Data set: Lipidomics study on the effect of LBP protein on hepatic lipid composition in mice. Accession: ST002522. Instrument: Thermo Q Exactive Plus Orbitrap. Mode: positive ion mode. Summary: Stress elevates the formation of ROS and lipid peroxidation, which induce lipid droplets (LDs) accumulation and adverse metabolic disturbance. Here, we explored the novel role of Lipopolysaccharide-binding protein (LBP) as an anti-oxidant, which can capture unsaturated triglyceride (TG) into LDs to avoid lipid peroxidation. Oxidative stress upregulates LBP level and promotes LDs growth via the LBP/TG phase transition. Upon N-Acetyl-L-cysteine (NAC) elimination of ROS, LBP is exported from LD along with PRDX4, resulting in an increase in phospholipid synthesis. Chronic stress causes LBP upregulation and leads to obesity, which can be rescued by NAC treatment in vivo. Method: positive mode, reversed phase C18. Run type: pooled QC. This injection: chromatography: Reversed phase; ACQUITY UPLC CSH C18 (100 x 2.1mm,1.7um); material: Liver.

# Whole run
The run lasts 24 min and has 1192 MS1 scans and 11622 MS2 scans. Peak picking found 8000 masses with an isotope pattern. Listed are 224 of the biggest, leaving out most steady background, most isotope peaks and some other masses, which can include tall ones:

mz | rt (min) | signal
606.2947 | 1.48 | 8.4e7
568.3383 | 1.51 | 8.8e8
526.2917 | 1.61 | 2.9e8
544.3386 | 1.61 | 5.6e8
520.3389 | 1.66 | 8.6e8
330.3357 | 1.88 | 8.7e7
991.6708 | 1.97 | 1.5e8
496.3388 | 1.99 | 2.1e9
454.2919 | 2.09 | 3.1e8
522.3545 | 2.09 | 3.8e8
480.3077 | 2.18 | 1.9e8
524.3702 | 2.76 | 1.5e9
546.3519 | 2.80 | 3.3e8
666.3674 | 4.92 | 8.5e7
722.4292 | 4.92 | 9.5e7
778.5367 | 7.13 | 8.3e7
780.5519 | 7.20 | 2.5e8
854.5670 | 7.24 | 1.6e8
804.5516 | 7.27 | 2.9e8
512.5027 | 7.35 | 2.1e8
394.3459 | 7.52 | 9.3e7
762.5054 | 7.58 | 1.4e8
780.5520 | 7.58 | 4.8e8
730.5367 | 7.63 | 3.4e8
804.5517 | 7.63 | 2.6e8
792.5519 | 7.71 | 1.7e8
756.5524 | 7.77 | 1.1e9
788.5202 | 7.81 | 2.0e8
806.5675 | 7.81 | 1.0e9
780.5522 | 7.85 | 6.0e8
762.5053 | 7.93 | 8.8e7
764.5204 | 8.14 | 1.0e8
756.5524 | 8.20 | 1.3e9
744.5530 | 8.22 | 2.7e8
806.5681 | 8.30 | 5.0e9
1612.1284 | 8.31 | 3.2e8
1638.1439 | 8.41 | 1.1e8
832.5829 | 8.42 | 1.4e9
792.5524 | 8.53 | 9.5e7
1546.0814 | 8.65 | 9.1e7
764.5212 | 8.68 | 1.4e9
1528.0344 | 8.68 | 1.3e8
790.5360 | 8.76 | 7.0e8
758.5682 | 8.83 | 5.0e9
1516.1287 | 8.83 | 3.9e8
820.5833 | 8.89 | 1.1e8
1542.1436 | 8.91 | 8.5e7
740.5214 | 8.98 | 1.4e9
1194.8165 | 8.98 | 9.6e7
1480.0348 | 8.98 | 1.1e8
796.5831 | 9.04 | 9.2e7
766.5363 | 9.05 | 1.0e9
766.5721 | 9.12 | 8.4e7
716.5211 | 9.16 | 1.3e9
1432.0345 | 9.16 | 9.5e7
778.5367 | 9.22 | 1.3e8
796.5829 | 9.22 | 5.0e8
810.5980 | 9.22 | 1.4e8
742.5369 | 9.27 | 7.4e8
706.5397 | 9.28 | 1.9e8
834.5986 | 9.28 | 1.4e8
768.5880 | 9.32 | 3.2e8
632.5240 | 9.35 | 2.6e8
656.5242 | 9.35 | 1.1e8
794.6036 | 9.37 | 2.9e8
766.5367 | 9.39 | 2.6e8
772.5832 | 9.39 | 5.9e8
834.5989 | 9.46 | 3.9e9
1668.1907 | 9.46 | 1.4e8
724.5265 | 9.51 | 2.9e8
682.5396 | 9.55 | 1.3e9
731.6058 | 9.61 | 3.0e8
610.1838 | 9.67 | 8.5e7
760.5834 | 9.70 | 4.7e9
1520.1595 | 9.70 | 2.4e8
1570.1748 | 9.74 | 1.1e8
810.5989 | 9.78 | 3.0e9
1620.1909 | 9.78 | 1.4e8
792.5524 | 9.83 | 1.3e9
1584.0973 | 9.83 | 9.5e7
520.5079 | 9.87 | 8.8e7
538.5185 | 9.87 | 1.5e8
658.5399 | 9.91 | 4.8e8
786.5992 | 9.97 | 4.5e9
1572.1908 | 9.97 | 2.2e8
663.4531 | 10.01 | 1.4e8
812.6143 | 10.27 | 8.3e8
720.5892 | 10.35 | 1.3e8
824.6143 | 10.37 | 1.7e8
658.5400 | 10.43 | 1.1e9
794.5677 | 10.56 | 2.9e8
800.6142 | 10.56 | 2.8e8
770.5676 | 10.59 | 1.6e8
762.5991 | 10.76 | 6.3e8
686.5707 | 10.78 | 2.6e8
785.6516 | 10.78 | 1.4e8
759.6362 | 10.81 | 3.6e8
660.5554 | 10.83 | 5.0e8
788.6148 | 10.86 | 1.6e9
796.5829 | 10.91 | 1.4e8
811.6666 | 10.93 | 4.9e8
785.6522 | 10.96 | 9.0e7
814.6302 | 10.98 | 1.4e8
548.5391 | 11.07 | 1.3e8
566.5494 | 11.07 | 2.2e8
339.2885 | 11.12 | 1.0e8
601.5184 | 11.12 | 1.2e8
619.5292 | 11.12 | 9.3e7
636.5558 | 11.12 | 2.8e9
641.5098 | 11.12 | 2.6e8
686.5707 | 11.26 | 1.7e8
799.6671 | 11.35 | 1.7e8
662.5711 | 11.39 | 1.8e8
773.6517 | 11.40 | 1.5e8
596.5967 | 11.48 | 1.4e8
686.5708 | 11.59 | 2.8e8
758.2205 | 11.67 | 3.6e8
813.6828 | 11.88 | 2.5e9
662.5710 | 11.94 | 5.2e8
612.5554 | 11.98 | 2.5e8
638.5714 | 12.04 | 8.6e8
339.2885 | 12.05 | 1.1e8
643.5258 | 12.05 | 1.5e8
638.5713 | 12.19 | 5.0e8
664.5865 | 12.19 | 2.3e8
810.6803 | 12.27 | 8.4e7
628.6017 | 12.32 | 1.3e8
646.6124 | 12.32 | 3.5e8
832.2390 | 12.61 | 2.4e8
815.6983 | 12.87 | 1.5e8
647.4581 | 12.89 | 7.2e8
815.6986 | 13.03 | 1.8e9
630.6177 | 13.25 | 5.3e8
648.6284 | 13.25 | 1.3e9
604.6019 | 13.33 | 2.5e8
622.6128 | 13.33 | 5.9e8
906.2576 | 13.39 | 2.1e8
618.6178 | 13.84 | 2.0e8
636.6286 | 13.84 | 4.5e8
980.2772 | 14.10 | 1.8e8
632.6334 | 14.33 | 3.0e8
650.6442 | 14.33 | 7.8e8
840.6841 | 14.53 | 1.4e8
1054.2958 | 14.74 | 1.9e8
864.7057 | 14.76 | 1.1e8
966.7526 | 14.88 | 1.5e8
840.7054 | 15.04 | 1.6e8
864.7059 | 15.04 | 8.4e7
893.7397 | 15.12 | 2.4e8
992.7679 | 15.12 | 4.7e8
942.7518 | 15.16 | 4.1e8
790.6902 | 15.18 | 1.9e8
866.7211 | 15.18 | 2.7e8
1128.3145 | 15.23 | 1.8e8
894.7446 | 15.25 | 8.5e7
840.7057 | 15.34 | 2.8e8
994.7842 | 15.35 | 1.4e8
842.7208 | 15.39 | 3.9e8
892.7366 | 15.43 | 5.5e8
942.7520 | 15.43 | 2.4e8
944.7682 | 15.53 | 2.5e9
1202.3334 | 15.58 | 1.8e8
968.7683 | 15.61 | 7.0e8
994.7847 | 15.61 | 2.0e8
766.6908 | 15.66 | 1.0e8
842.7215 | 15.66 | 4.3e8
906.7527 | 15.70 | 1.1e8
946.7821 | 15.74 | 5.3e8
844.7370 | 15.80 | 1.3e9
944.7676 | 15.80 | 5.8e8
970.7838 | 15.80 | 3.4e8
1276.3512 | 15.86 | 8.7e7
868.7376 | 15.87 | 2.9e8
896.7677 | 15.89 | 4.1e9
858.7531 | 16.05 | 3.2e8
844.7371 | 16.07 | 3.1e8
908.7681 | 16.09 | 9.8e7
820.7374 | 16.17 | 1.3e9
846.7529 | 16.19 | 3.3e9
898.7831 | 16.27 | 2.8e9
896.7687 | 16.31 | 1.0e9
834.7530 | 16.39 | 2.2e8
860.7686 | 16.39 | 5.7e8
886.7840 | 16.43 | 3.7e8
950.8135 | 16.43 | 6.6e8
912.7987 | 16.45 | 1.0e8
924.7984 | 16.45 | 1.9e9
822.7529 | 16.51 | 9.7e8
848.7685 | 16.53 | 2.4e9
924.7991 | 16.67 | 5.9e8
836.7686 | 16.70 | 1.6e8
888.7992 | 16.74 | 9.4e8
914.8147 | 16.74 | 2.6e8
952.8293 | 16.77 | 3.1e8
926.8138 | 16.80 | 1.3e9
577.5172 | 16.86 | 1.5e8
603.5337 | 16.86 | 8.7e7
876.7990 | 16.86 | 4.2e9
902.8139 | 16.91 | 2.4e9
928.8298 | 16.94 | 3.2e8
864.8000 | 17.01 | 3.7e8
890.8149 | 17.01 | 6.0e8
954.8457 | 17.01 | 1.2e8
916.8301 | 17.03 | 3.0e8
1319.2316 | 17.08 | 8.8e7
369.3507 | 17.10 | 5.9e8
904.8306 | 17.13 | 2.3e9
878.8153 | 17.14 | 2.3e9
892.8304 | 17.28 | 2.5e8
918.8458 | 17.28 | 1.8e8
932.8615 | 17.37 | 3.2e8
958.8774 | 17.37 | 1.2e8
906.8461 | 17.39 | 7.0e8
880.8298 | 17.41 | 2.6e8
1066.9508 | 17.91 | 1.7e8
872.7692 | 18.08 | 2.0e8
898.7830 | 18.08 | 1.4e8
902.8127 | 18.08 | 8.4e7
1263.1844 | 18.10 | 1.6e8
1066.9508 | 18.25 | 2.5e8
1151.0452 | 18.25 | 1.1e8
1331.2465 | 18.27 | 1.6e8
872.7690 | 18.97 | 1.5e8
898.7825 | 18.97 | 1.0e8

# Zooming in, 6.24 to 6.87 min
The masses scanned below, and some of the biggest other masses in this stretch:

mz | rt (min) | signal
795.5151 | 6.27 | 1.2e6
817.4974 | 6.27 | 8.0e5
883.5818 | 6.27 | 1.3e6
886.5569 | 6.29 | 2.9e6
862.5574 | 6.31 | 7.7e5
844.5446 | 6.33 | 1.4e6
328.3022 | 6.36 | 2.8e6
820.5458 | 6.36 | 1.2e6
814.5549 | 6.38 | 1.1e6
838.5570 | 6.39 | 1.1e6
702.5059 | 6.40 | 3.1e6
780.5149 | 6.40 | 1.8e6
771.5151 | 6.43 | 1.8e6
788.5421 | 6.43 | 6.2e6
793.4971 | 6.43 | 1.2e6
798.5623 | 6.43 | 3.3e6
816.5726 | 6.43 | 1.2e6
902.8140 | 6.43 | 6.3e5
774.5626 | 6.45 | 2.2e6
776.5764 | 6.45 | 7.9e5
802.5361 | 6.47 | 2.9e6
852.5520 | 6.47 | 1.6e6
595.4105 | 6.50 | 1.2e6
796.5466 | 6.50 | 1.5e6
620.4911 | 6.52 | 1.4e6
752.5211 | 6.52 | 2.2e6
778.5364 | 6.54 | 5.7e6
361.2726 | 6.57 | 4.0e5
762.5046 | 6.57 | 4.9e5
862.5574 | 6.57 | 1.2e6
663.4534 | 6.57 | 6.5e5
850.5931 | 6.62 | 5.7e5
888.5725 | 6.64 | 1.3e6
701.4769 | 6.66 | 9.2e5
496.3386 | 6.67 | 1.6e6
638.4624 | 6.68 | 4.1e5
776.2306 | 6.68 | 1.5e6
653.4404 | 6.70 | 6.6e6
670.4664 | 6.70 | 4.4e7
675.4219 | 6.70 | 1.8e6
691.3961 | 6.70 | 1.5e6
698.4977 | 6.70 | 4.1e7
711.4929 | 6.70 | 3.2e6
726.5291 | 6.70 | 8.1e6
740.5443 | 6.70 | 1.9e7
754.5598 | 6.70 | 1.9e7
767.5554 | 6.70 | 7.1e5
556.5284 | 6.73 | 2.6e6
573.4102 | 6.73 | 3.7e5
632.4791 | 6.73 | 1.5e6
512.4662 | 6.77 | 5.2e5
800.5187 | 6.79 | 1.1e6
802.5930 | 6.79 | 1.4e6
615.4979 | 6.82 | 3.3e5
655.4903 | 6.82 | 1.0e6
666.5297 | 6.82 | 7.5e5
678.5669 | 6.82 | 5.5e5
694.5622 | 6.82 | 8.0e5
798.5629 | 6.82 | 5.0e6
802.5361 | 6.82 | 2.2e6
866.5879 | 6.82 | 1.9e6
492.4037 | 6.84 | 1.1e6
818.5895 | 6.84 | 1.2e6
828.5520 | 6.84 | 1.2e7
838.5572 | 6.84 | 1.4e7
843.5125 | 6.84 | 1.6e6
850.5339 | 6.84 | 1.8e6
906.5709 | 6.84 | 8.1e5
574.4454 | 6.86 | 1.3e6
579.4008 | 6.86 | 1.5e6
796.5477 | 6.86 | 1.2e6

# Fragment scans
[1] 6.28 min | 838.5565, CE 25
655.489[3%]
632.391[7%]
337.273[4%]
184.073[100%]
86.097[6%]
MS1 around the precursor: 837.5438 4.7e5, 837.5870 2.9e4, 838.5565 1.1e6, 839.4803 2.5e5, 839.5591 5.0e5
Likely formula C46H80NO10P ([M+H]+, ion C46H81NO10P+). Likely class: Glycerophospholipids.
Peak formulas, by exact mass:
632.391 C32H59NO9P+
184.073 C5H15NO4P+
86.097 C5H12N+

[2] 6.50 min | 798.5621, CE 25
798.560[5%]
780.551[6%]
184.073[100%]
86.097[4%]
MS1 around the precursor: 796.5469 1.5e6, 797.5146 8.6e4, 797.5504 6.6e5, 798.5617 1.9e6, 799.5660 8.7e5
Lipid PC 36:4;O (C44H80NO9P, [M+H]+); chains and positions are not fixed.
Peak formulas, by exact mass:
798.560 C44H81NO9P+ (precursor)
184.073 C5H15NO4P+
86.097 C5H12N+

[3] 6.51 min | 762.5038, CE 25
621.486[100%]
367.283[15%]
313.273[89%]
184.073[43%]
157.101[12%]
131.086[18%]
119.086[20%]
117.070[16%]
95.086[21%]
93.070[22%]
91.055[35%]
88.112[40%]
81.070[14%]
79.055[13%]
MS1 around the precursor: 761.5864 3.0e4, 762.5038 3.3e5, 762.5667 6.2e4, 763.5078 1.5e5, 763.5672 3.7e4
Ion formula C43H73NO8P+; adduct and structure open.
Peak formulas, by exact mass:
184.073 C5H15NO4P+
157.101 C12H13+
131.086 C10H11+
119.086 C9H11+
117.070 C9H9+
95.086 C7H11+
93.070 C7H9+
91.055 C7H7+
88.112 C5H14N+
81.070 C6H9+
79.055 C6H7+

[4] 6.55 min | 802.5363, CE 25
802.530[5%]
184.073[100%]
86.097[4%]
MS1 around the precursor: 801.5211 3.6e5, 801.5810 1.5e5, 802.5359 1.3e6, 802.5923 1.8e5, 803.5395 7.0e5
Level 3: PC 38:8 | C46H76NO8P | [M+H]+. Only the total of carbons and double bonds is known.
Peak formulas, by exact mass:
184.073 C5H15NO4P+
86.097 C5H12N+

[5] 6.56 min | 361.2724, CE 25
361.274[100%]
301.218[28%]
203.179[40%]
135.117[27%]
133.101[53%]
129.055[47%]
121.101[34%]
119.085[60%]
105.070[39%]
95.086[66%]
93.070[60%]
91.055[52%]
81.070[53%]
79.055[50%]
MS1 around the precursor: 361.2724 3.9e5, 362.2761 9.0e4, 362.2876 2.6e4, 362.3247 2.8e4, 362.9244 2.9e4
Ion formula C23H37O3+; adduct and structure open. Possibly formed in the source.
Peak formulas, by exact mass:
361.274 C23H37O3+ (precursor)
203.179 C15H23+
135.117 C10H15+
133.101 C10H13+
129.055 C6H9O3+
121.101 C9H13+
119.085 C9H11+
105.070 C8H9+
95.086 C7H11+
93.070 C7H9+
91.055 C7H7+
81.070 C6H9+
79.055 C6H7+

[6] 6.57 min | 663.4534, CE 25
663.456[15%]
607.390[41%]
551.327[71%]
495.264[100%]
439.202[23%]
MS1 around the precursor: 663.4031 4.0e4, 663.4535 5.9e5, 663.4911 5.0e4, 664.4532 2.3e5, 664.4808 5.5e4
Putatively Tris(2,4-di-tert-butylphenyl)phosphate (C42H63O4P, [M+H]+): CC(C)(C)c1ccc(OP(=O)(Oc2ccc(C(C)(C)C)cc2C(C)(C)C)Oc2ccc(C(C)(C)C)cc2C(C)(C)C)c(C(C)(C)C)c1.
Peak formulas, by exact mass:
663.456 C42H64O4P+ (precursor)
607.390 C38H56O4P+ loss of C4H8
551.327 C34H48O4P+
439.202 C26H32O4P+

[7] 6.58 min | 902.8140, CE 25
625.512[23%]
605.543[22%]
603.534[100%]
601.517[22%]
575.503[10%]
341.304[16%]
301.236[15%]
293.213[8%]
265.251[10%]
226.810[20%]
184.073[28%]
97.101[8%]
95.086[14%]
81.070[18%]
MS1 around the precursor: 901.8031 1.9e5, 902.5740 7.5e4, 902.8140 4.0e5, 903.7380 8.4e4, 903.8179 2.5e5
Lipid: TG 54:3 (C57H104O6, [M+NH4]+).
Peak formulas, by exact mass:
603.534 C39H71O4+
575.503 C37H67O4+
293.213 C18H29O3+
97.101 C7H13+
95.086 C7H11+
81.070 C6H9+

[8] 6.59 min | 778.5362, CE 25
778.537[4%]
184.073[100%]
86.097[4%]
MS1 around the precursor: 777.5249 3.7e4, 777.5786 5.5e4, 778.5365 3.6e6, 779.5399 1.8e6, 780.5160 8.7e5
Likely formula C44H76NO8P ([M+H]+, ion C44H77NO8P+). Likely class: Glycerophospholipids.
Peak formulas, by exact mass:
778.537 C44H77NO8P+ (precursor)
184.073 C5H15NO4P+
86.097 C5H12N+

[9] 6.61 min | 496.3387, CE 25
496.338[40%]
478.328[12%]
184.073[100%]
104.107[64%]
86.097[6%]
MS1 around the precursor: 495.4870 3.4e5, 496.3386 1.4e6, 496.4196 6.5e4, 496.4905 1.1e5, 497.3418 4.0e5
Lipid: LPC 16:0 (C24H50NO7P, [M+H]+).
Peak formulas, by exact mass:
496.338 C24H51NO7P+ (precursor)
478.328 C24H49NO6P+ loss of H2O
184.073 C5H15NO4P+
104.107 C5H14NO+
86.097 C5H12N+

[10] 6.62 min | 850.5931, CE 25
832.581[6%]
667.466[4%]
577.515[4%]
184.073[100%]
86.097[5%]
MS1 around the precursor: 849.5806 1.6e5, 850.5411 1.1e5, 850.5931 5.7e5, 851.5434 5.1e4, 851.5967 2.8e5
Likely formula C48H84NO9P ([M+H]+, ion C48H85NO9P+). Likely class: Glycerophospholipids.
Peak formulas, by exact mass:
184.073 C5H15NO4P+
86.097 C5H12N+

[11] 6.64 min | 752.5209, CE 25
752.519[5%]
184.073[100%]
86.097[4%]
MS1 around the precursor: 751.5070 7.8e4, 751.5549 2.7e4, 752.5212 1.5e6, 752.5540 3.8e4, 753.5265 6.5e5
Lipid PC 34:5 (C42H74NO8P, [M+H]+); chains and positions are not fixed.
Peak formulas, by exact mass:
752.519 C42H75NO8P+ (precursor)
184.073 C5H15NO4P+
86.097 C5H12N+

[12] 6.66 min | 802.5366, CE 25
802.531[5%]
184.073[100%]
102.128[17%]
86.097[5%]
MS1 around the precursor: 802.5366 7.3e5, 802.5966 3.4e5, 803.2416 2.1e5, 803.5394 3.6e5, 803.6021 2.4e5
Level 3: PC 38:8 | C46H76NO8P | [M+H]+.
Peak formulas, by exact mass:
802.531 C46H77NO8P+ (precursor)
184.073 C5H15NO4P+
102.128 C6H16N+
86.097 C5H12N+

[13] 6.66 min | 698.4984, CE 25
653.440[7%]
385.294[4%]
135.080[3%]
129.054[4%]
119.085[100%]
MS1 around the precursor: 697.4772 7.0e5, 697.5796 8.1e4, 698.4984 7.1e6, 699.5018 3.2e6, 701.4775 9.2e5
Candidate ion formulas, none certain: C42H68NO7+ 0.88. The first would be C42H67NO7 as [M+H]+. Under C42H68NO7+: assigned product ions: 653.440 C40H61O7+, 129.054 C6H9O3+, 119.085 C9H11+.

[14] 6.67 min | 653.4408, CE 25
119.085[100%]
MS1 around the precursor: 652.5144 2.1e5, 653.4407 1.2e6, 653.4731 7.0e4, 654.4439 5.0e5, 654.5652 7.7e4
Ion formula probably C40H61O7+. Another ion of the same compound would help confirm this.
Peak formulas, by exact mass:
119.085 C9H11+

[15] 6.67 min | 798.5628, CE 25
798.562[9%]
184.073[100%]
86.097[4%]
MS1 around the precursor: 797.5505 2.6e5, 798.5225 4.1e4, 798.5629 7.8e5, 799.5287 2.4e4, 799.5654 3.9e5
Lipid PC 36:4;O (C44H80NO9P, [M+H]+); chains and positions are not fixed.
Peak formulas, by exact mass:
798.562 C44H81NO9P+ (precursor)
184.073 C5H15NO4P+
86.097 C5H12N+

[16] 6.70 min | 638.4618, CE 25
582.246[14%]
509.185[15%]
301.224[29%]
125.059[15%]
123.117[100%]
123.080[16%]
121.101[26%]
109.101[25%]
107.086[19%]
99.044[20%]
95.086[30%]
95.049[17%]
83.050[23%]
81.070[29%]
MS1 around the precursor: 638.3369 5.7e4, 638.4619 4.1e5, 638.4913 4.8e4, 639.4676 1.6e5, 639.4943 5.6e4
Ion formula probably C36H64NO8+. This scan alone may not settle the call.
Peak formulas, by exact mass:
123.117 C9H15+
123.080 C8H11O+
121.101 C9H13+
109.101 C8H13+
107.086 C8H11+
99.044 C5H7O2+
95.086 C7H11+
95.049 C6H7O+
83.050 C5H7O+
81.070 C6H9+

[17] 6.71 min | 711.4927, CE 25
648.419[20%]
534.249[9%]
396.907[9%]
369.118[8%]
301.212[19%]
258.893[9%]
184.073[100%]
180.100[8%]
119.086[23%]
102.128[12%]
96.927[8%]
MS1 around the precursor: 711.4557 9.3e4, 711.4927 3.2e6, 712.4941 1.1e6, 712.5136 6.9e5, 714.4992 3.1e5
Fragments with one fitting formula: 119.086 C9H11+, 102.128 C6H16N+.

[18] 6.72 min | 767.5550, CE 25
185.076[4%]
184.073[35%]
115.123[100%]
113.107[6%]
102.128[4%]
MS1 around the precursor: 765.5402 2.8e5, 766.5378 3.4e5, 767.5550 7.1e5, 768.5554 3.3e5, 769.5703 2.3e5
Fragments with one fitting formula: 115.123 C6H15N2+, 113.107 C6H13N2+.

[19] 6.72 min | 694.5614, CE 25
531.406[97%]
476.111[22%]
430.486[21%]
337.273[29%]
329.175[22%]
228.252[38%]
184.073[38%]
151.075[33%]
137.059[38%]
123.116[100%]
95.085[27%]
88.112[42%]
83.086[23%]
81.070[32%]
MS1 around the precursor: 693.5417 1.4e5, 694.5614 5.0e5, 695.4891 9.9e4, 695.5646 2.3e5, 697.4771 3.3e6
Fragments with one fitting formula: 123.116 C9H15+, 95.085 C7H11+, 88.112 C5H14N+, 83.086 C6H11+, 81.070 C6H9+.

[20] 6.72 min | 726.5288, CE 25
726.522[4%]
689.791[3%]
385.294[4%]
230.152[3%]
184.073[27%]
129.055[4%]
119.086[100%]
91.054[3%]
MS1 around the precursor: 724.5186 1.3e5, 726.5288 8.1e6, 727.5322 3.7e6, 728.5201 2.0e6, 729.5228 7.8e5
Fragments with one fitting formula: 119.086 C9H11+. Candidate ion formulas, none certain: C44H72NO7+ 0.74. The first would be C44H71NO7 as [M+H]+.

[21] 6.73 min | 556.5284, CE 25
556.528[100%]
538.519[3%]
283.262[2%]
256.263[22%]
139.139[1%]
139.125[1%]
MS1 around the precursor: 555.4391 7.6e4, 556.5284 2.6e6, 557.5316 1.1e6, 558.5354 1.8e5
Ion formula probably C34H70NO4+. This scan alone may not settle the call.

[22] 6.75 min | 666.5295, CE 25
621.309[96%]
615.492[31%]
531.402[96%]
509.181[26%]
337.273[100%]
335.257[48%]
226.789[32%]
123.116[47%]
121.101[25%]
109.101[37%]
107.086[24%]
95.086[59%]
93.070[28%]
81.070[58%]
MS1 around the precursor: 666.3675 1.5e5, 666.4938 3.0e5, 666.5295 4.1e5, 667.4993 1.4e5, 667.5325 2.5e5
Fragments with one fitting formula: 123.116 C9H15+, 121.101 C9H13+, 109.101 C8H13+, 107.086 C8H11+, 95.086 C7H11+, 93.070 C7H9+, 81.070 C6H9+. The spectrum may be mixed.

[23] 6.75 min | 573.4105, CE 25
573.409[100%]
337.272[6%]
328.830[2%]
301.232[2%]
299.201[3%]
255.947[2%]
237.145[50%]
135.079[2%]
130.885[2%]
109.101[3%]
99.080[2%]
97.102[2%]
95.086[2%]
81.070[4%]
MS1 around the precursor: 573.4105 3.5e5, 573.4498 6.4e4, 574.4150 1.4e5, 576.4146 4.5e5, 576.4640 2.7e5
Fragments with one fitting formula: 109.101 C8H13+, 81.070 C6H9+.

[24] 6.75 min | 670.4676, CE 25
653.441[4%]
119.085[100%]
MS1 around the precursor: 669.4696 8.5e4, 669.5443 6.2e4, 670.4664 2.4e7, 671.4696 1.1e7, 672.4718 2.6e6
Comes out with scan 14, and together they fit one molecule, C40H60O7, as [M+H]+ there and [M+NH4]+ here. So this ion is probably C40H64NO7+.
Peak formulas, by exact mass:
653.441 C40H61O7+ loss of NH3
119.085 C9H11+

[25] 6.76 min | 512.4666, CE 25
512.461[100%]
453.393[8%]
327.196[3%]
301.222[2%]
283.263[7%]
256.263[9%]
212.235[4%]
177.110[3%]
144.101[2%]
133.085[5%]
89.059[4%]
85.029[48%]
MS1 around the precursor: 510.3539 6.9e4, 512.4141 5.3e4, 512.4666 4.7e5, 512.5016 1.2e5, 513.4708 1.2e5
Candidate ion formulas, none certain: C31H62NO4+ 0.89. The first would be C31H61NO4 as [M+H]+. Under C31H62NO4+: fragment formulas: 453.393 C28H53O4+, 283.263 C18H35O2+, 256.263 C16H34NO+, 85.029 C4H5O2+.

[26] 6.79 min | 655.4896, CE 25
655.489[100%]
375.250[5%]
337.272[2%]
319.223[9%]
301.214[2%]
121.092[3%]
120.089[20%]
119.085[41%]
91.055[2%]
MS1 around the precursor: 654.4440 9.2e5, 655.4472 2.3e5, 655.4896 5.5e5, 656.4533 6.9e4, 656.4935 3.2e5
Ion formula probably C36H67N2O8+. Another ion of the same compound would help confirm this.
Peak formulas, by exact mass:
655.489 C36H67N2O8+ (precursor)
375.250 C18H35N2O6+
319.223 C15H31N2O5+
301.214 C15H29N2O4+
119.085 C9H11+

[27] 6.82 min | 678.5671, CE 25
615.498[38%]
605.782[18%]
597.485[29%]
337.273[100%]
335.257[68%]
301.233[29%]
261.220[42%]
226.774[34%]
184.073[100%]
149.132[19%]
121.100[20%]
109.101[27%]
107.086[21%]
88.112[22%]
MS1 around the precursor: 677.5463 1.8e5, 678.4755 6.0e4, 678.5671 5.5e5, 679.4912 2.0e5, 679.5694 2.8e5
Fragments with one fitting formula: 149.132 C11H17+, 109.101 C8H13+, 107.086 C8H11+, 88.112 C5H14N+.

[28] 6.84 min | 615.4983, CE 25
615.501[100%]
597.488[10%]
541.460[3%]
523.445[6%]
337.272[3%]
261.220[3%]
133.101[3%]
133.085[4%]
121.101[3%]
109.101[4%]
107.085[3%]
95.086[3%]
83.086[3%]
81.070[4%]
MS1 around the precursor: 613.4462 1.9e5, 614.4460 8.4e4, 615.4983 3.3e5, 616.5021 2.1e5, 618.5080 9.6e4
Ion formula probably C39H67O5+.
Peak formulas, by exact mass:
615.501 C39H67O5+ (precursor)
597.488 C39H65O4+ loss of H2O
133.101 C10H13+
121.101 C9H13+
109.101 C8H13+
107.085 C8H11+
95.086 C7H11+
83.086 C6H11+
81.070 C6H9+

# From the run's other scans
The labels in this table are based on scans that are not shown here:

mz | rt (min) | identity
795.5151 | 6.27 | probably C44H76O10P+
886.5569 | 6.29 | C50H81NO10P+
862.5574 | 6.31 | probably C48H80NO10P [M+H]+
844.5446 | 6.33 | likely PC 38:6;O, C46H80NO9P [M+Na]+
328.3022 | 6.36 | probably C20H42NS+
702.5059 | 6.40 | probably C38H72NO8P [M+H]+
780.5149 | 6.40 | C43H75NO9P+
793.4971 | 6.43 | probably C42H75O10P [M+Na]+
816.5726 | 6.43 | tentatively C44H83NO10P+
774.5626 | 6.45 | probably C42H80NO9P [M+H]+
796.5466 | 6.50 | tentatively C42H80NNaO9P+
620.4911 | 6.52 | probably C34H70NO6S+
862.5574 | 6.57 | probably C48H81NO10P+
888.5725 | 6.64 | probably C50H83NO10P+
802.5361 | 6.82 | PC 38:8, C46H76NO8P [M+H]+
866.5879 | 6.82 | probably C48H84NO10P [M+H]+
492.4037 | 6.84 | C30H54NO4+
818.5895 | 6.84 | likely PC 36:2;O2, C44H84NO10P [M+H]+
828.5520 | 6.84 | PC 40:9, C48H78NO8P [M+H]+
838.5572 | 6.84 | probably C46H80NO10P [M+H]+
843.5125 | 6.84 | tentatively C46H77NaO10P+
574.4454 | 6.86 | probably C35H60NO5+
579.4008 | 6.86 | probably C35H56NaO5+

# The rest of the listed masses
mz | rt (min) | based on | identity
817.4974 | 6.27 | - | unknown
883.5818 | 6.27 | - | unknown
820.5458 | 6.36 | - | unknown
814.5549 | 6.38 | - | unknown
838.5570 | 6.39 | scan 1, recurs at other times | probably C46H80NO10P [M+H]+ (perhaps background, or a peak's tail)
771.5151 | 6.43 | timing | probably [M+H]+ of the molecule that gives 793.4971 (C42H75O10P)
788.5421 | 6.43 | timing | probably [M+NH4]+ of the molecule that gives 793.4971 (C42H75O10P)
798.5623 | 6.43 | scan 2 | PC 36:4;O, C44H80NO9P [M+H]+
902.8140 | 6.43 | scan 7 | TG 54:3, C57H104O6 [M+NH4]+
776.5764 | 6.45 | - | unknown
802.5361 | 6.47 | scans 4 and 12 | PC 38:8, C46H76NO8P [M+H]+
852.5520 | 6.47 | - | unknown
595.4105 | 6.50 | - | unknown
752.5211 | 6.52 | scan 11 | PC 34:5, C42H74NO8P [M+H]+
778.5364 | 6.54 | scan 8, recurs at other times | probably C44H76NO8P [M+H]+ (perhaps background, or a peak's tail)
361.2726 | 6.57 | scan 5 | C23H37O3+
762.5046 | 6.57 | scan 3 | C43H73NO8P+
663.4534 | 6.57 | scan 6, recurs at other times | putatively Tris(2,4-di-tert-butylphenyl)phosphate, C42H63O4P [M+H]+, usually a lab contaminant (perhaps background, or a peak's tail)
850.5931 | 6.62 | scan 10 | probably C48H84NO9P [M+H]+
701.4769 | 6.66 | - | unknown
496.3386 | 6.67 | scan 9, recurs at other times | LPC 16:0, C24H50NO7P [M+H]+ (perhaps background, or a peak's tail)
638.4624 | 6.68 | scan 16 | tentatively C36H64NO8+
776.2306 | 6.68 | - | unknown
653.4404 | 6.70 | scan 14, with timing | probably [M+H]+ of the molecule that gives 670.4664 (tentatively C40H60O7)
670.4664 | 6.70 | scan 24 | tentatively C40H64NO7+, which with 653.4404, 675.4219 and 691.3961 fits [M+NH4]+ of C40H60O7
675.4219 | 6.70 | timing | probably [M+Na]+ of the molecule that gives 670.4664 (tentatively C40H60O7)
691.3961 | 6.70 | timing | probably [M+K]+ of the molecule that gives 670.4664 (tentatively C40H60O7)
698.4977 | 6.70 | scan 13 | unknown
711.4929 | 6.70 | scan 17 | unknown
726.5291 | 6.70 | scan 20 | unknown
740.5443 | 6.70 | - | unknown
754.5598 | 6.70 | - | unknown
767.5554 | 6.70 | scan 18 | unknown
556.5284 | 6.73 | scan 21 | tentatively C34H70NO4+
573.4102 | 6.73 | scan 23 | unknown
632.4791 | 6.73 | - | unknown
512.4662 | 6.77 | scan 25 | unknown
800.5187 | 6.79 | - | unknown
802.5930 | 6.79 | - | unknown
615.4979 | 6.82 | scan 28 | tentatively C39H67O5+
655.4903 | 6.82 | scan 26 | tentatively C36H67N2O8+
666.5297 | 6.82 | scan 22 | unknown
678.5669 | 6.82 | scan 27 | unknown
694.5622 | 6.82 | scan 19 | unknown
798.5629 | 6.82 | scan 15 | PC 36:4;O, C44H80NO9P [M+H]+
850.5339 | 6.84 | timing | probably [M+Na]+ of the molecule that gives 828.5520 (PC 40:9)
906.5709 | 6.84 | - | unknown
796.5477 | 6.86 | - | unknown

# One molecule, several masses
- At 6.43 min, 3 masses probably come from one molecule, C42H75O10P: 793.4971 [M+Na]+, 771.5151 [M+H]+ and 788.5421 [M+NH4]+.
- At 6.70 min, 4 masses probably come from one molecule, C40H60O7: 670.4664 [M+NH4]+, 653.4404 [M+H]+, 675.4219 [M+Na]+ and 691.3961 [M+K]+.
- At 6.84 min, 2 masses probably come from one molecule, PC 40:9 (C48H78NO8P): 828.5520 [M+H]+ and 850.5339 [M+Na]+.